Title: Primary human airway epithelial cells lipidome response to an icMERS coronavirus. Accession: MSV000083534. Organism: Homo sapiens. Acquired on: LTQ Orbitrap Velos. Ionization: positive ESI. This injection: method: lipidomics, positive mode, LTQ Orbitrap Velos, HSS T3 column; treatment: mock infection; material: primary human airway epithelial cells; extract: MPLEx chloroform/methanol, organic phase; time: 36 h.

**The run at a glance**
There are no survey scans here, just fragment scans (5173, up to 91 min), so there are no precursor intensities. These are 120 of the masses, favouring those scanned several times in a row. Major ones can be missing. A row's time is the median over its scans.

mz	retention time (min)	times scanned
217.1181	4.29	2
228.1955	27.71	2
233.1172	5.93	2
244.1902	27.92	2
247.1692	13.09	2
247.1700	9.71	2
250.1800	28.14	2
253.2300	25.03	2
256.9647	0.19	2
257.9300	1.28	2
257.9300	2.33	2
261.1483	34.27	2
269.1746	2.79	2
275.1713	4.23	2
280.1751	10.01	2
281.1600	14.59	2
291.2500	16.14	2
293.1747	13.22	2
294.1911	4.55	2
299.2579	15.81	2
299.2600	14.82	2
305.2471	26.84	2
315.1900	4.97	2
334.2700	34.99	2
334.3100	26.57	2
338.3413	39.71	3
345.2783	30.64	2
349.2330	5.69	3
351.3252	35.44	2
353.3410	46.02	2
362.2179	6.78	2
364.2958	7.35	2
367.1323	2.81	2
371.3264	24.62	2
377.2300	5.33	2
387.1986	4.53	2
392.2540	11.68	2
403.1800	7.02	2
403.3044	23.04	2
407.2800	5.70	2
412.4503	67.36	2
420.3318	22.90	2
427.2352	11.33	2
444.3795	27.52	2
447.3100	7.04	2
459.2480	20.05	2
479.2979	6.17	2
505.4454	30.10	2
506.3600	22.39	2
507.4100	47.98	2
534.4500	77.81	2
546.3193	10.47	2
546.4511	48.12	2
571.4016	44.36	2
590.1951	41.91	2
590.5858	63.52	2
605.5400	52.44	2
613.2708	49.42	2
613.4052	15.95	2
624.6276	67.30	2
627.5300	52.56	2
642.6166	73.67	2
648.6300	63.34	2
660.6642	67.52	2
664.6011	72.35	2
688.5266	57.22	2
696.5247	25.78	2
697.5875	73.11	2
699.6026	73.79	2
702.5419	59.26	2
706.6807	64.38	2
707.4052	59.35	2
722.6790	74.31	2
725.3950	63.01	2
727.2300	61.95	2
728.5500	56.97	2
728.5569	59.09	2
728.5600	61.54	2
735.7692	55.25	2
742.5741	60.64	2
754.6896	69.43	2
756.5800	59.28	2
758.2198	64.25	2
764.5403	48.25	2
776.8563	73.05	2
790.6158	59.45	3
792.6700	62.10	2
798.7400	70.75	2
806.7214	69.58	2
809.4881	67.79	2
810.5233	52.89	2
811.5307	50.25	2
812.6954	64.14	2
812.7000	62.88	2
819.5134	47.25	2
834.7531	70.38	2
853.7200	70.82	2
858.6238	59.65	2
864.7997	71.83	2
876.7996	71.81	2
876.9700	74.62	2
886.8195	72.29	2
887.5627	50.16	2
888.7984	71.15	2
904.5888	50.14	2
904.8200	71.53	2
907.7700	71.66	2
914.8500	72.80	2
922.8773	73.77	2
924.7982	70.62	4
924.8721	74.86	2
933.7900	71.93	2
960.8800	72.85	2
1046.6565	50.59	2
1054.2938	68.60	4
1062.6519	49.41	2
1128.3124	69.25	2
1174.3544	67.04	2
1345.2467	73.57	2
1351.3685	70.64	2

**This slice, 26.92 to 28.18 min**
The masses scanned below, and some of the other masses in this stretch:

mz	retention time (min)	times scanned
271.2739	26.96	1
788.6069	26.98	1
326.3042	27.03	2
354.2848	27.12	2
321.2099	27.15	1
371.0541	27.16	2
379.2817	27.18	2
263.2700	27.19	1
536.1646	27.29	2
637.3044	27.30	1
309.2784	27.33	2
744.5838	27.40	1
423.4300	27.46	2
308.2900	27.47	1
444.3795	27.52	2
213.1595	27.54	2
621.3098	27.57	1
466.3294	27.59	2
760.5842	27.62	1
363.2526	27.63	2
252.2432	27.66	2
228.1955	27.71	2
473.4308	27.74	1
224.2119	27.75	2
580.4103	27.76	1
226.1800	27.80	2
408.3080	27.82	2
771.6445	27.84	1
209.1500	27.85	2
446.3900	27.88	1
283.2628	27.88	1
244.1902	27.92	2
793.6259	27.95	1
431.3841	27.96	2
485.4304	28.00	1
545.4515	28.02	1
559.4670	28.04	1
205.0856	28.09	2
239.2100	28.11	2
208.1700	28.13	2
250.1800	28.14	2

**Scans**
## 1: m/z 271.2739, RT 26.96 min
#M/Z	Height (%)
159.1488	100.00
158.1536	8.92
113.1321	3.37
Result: Ion C16H35N2O+, likely [M+H]+ of C16H34N2O; structure open. Estimated probability 0.88. Class: Organonitrogen compounds.
Chance of each structure for C16H34N2O [M+H]+:
N,N-dioctylnitrous amide, CCCCCCCCN(CCCCCCCC)N=O, p=23%
N,N-bis(2-ethylhexyl)nitrous amide, CCCCC(CC)CN(CC(CC)CCCC)N=O, p=4%
something else, p=73%
Peak assignments:
158.1536: C9H20NO+
159.1488: C8H19N2O+

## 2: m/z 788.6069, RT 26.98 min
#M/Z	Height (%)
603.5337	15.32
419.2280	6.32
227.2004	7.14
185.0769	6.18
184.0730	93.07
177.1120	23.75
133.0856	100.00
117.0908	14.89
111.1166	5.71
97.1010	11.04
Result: By mass alone: 133.0856 C6H13O3+, 117.0908 C6H13O2+, 111.1166 C8H15+, 97.1010 C7H13+. Possible markers: 133.0856 (polyethylene glycol unit). No confident formula. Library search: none.

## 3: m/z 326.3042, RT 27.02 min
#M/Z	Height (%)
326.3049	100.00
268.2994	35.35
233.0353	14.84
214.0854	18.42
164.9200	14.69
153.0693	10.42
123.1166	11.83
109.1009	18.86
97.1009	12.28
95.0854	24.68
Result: Composition C20H40NO2+; not identified further. Estimated probability 0.99.
Peak assignments:
95.0854: C7H11+
97.1009: C7H13+
109.1009: C8H13+
123.1166: C9H15+
268.2994: C18H38N+ (loss of C2H2O2)
326.3049: C20H40NO2+ (precursor)

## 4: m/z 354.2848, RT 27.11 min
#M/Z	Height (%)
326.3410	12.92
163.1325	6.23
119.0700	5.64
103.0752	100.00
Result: Tentative composition C17H40NO6+. Estimated probability 0.68. Class: Organooxygen compounds.
Chance of each structure for C17H36O6 [M+NH4]+:
CCCCOCCOCCOCOCCOCCOCCCC, p=30%
something else, p=70%
Peak assignments:
103.0752: C5H11O2+
119.0700: C5H11O3+
163.1325: C8H19O3+

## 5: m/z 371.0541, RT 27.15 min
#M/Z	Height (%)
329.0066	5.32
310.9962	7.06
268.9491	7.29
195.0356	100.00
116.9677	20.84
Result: Likely metal adduct ion. Estimated probability 0.78.

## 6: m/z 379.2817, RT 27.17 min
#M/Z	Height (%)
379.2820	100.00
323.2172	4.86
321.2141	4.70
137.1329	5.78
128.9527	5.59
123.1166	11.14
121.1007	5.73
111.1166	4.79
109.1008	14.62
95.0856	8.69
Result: By mass alone: 137.1329 C10H17+, 123.1166 C9H15+, 121.1007 C9H13+, 111.1166 C8H15+, 109.1008 C8H13+, 95.0856 C7H11+. Formula candidates: C23H39O4+ 0.29; C21H40NaO4+ 0.09. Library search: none.

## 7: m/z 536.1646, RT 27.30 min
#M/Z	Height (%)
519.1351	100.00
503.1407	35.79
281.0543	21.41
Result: Likely siloxane background ion. This scan alone may not settle the call. Estimated probability 0.93.

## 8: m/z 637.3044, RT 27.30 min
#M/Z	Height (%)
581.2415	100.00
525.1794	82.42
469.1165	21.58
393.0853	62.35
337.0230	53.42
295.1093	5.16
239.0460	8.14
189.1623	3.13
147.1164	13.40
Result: Tentative composition C33H51O8P2+. Estimated probability 0.58.
Chance of each structure for C33H50O8P2 [M+H]+:
CC(C)(C)c1ccc(OP2(=O)OCC3(CO2)COP(=O)(Oc2ccc(C(C)(C)C)cc2C(C)(C)C)OC3)c(C(C)(C)C)c1, p=42%
something else, p=58%
Peak assignments:
147.1164: C11H15+
239.0460: C11H12O4P+
295.1093: C15H20O4P+
337.0230: C11H15O8P2+
393.0853: C15H23O8P2+
469.1165: C21H27O8P2+
525.1794: C25H35O8P2+
581.2415: C29H43O8P2+ (loss of C4H8)

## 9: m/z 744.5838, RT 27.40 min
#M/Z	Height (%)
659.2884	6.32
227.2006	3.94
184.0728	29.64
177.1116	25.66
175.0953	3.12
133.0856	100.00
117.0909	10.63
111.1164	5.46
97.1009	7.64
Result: [M+NH4]+ of C38H78O12; a weak lead is CCCCCCCCCCCCCCCCOCCOCCOCCOCCOCCOCCOCCOCCOCCOCCOCCO or something close to it. Estimated probability 0.53.
Peak assignments:
97.1009: C7H13+
111.1164: C8H15+
117.0909: C6H13O2+
133.0856: C6H13O3+
177.1116: C8H17O4+

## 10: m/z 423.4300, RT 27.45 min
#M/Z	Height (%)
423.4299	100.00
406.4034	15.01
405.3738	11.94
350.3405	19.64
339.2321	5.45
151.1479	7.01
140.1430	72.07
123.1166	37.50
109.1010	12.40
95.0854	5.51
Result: [M+H]+ of C27H54N2O; a weak lead is N-(2,2,6,6-tetramethylpiperidin-4-yl)octadecanamide, CCCCCCCCCCCCCCCCCC(=O)NC1CC(C)(C)NC(C)(C)C1 or something close to it. Estimated probability 0.63. Class: Fatty Acyls.
Peak assignments:
95.0854: C7H11+
109.1010: C8H13+
123.1166: C9H15+
140.1430: C9H18N+
151.1479: C11H19+
350.3405: C23H44NO+ (loss of C4H11N)
406.4034: C27H52NO+ (loss of NH3)
423.4299: C27H55N2O+ (precursor)

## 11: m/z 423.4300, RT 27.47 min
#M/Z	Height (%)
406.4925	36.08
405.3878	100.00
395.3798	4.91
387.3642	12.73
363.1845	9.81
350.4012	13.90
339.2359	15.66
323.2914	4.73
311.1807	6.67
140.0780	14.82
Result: Composition C27H55N2O+; not identified further. This scan alone may not settle the call. Some main peaks are unassigned, so the spectrum may be mixed.

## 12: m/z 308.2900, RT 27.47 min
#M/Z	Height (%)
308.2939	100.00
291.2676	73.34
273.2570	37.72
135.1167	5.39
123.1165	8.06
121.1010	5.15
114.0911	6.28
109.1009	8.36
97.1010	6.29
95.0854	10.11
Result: By mass alone: 97.1010 C7H13+, 95.0854 C7H11+. No confident formula. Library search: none.

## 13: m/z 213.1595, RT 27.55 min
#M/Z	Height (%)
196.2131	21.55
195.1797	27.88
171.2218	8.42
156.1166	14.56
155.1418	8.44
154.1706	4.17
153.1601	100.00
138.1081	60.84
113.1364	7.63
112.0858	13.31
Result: Composition C11H21N2O2+; not identified further. This scan alone may not settle the call. Some main peaks are unassigned, so the spectrum may be mixed.

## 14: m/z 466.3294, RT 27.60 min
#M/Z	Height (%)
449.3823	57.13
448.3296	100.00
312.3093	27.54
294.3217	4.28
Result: Composition C23H49NO6P+; not identified further. This scan alone may not settle the call. Some main peaks are unassigned, so the spectrum may be mixed.

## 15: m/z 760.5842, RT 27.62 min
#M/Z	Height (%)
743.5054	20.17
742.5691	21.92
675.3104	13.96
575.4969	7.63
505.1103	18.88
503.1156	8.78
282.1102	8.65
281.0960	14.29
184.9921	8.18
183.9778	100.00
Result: Tentative composition C42H83NO8P+. This scan alone may not settle the call.

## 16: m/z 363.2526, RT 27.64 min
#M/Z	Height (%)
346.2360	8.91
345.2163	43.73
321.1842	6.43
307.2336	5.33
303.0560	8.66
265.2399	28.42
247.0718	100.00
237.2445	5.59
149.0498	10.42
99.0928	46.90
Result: Composition C22H35O4+; not identified further. This scan alone may not settle the call. Some main peaks are unassigned, so the spectrum may be mixed.

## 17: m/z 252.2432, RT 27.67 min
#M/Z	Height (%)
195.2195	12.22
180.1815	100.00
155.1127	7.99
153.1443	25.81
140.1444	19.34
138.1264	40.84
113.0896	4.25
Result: Composition C15H30N3+; not identified further. This scan alone may not settle the call. Some main peaks are unassigned, so the spectrum may be mixed.

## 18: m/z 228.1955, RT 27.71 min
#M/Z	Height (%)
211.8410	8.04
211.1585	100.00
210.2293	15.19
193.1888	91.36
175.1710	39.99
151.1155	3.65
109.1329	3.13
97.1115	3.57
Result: Tentative composition C13H26NO2+. This scan alone may not settle the call. Some main peaks are unassigned, so the spectrum may be mixed.

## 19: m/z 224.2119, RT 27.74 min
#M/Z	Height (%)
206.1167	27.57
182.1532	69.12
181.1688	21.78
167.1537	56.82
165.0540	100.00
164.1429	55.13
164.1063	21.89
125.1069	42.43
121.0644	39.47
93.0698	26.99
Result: Ion C13H26N3+, likely [M+H]+ of C13H25N3; structure open. Estimated probability 0.82.
Chance of each structure for C13H25N3 [M+H]+:
CC(C)C1N2CC3(C)CN1CC(C)(C2)C3N, p=11%
something else, p=89%
Peak assignments:
93.0698: C7H9+
125.1069: C7H13N2+ (loss of C6H13N)
164.1429: C11H18N+ (loss of C2H8N2)
167.1537: C10H19N2+ (loss of C3H7N)
181.1688: C11H21N2+ (loss of C2H5N)

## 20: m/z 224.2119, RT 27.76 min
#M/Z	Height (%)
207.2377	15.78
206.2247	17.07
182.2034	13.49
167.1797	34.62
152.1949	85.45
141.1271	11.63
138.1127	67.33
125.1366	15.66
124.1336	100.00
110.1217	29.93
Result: Composition C13H26N3+; not identified further. This scan alone may not settle the call. Some main peaks are unassigned, so the spectrum may be mixed.

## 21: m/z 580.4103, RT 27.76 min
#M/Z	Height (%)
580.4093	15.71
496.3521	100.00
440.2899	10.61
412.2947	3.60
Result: Tentative composition C35H54N3O4+. Estimated probability 0.64.
Peak assignments:
440.2899: C26H38N3O3+
496.3521: C30H46N3O3+ (loss of C5H8O)
580.4093: C35H54N3O4+ (precursor)

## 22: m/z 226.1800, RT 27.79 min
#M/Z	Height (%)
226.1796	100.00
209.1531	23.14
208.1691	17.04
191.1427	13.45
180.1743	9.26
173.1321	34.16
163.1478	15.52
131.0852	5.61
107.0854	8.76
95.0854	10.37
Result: Composition C13H24NO2+; not identified further. Estimated probability 1.00.
Peak assignments:
95.0854: C7H11+
107.0854: C8H11+
131.0852: C10H11+
163.1478: C12H19+ (loss of CH5NO2)
173.1321: C13H17+ (loss of 2 H2O + NH3)
180.1743: C12H22N+ (loss of CH2O2)
191.1427: C13H19O+ (loss of H2O + NH3)
208.1691: C13H22NO+ (loss of H2O)
209.1531: C13H21O2+ (loss of NH3)
226.1796: C13H24NO2+ (precursor)

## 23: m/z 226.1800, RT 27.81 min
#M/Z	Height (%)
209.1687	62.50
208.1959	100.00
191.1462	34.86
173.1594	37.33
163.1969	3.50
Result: Composition C13H24NO2+; not identified further. This scan alone may not settle the call. Some main peaks are unassigned, so the spectrum may be mixed.

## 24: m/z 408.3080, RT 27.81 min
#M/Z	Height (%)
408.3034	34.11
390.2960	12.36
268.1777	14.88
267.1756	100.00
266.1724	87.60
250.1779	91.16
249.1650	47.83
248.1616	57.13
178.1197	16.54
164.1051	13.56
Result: Losses from the precursor: H2O to 390.2960. No confident formula. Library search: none.

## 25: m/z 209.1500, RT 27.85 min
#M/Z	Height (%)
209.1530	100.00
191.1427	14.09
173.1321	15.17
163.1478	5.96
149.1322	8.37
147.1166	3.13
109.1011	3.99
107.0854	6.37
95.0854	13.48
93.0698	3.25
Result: No confident formula. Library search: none.

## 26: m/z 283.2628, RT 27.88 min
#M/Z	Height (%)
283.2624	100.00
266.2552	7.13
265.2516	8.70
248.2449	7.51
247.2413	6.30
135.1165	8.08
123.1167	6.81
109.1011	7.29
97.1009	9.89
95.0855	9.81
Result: Probably FA 18:1, C18H34O2, as [M+H]+. Estimated probability 0.82.
Peak assignments:
95.0855: C7H11+
97.1009: C7H13+
109.1011: C8H13+
123.1167: C9H15+
135.1165: C10H15+
247.2413: C18H31+ (loss of 2 H2O)
265.2516: C18H33O+ (loss of H2O)
283.2624: C18H35O2+ (precursor)

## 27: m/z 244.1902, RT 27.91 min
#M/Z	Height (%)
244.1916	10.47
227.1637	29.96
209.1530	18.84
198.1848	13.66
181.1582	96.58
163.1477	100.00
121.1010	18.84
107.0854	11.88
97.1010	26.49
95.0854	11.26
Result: Composition C13H26NO3+; not identified further. Estimated probability 1.00.
Peak assignments:
95.0854: C7H11+
97.1010: C7H13+
107.0854: C8H11+
121.1010: C9H13+
163.1477: C12H19+
181.1582: C12H21O+ (loss of CH5NO2)
198.1848: C12H24NO+ (loss of CH2O2)
209.1530: C13H21O2+ (loss of H2O + NH3)
227.1637: C13H23O3+ (loss of NH3)
244.1916: C13H26NO3+ (precursor)

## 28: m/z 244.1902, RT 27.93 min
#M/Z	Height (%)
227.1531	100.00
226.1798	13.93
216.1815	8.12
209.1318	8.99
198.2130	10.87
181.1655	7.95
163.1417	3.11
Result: Tentative composition C13H26NO3+.

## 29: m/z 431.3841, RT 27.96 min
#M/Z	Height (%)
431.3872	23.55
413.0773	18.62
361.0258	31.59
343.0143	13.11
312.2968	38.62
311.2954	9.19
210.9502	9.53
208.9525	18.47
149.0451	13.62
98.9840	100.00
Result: No confident formula. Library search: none.

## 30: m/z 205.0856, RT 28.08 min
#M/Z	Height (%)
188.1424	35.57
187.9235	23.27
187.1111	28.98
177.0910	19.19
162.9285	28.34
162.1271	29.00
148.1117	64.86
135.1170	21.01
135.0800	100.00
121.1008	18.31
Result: Composition C12H13O3+; not identified further. This scan alone may not settle the call.

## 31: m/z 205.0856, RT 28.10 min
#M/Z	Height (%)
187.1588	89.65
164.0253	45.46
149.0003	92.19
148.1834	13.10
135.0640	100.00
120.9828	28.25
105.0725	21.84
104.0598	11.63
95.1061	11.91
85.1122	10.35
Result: Composition C12H13O3+; not identified further. This scan alone may not settle the call. Some main peaks are unassigned, so the spectrum may be mixed.

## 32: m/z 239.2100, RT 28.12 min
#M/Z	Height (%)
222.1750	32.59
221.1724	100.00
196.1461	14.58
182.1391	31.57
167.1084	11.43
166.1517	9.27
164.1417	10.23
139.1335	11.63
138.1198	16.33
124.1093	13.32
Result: Composition C14H27N2O+; not identified further. This scan alone may not settle the call. Some main peaks are unassigned, so the spectrum may be mixed.

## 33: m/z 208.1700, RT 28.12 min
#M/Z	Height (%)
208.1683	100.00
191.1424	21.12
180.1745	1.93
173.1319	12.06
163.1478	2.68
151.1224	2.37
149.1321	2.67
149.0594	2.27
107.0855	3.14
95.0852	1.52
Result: Composition C13H22NO+; not identified further. Estimated probability 0.99.
Peak assignments:
95.0852: C7H11+
107.0855: C8H11+
149.1321: C11H17+ (loss of C2H5NO)
163.1478: C12H19+ (loss of CH3NO)
173.1319: C13H17+ (loss of H2O + NH3)
180.1745: C12H22N+ (loss of CO)
191.1424: C13H19O+ (loss of NH3)
208.1683: C13H22NO+ (precursor)

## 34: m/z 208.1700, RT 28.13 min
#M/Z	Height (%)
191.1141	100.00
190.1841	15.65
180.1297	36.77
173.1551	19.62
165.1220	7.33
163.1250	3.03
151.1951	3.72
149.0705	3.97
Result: Composition C13H22NO+; not identified further. This scan alone may not settle the call. Some main peaks are unassigned, so the spectrum may be mixed.

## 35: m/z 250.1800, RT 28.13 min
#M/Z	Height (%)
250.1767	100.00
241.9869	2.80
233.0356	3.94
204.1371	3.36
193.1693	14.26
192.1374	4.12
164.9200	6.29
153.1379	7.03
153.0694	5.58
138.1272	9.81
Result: Losses from the precursor: C2H6O to 204.1371. By mass alone: 138.1272 C9H16N+. No confident formula. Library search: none.

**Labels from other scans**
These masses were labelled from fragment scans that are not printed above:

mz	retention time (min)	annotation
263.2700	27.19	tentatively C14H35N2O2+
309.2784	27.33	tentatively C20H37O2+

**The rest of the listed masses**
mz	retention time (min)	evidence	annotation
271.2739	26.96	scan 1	probably C16H34N2O [M+H]+
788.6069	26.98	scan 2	unlabelled
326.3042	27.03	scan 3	C20H40NO2+
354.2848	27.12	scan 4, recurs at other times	tentatively C17H40NO6+ (perhaps background, or a peak's tail)
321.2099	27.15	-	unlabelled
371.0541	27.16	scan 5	probably a metal adduct ion
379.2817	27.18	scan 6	unlabelled
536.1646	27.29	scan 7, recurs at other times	probably a siloxane background ion (perhaps background, or a peak's tail)
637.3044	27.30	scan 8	tentatively C33H51O8P2+
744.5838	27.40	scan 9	tentatively CCCCCCCCCCCCCCCCOCCOCCOCCOCCOCCOCCOCCOCCOCCOCCOCCO or an isomer, C38H78O12 [M+NH4]+, usually a lab contaminant
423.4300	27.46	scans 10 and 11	tentatively N-(2,2,6,6-tetramethylpiperidin-4-yl)octadecanamide or an isomer, C27H54N2O [M+H]+, usually a lab contaminant
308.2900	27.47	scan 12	unlabelled
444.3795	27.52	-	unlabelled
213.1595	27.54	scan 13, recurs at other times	probably C11H21N2O2+ (the spectrum may be mixed) (perhaps background, or a peak's tail)
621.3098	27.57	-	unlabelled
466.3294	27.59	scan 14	probably C23H49NO6P+ (the spectrum may be mixed)
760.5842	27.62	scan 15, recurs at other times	tentatively C42H83NO8P+ (perhaps background, or a peak's tail)
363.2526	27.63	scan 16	probably C22H35O4+ (the spectrum may be mixed)
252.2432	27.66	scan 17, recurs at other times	probably C15H30N3+ (the spectrum may be mixed) (perhaps background, or a peak's tail)
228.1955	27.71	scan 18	tentatively C13H26NO2+ (the spectrum may be mixed)
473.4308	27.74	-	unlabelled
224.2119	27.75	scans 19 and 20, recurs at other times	probably C13H25N3 [M+H]+ (perhaps background, or a peak's tail)
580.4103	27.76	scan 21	tentatively C35H54N3O4+
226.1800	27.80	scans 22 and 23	C13H24NO2+
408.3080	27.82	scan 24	unlabelled
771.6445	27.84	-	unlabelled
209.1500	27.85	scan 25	unlabelled
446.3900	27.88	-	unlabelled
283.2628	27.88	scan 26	likely FA 18:1, C18H34O2 [M+H]+
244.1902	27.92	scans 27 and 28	C13H26NO3+
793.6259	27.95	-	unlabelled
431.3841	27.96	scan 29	unlabelled
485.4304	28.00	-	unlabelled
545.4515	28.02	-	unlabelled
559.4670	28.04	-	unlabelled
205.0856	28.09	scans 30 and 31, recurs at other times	probably C12H13O3+ (perhaps background, or a peak's tail)
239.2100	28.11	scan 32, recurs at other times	probably C14H27N2O+ (the spectrum may be mixed) (perhaps background, or a peak's tail)
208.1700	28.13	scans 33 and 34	C13H22NO+
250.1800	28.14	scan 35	unlabelled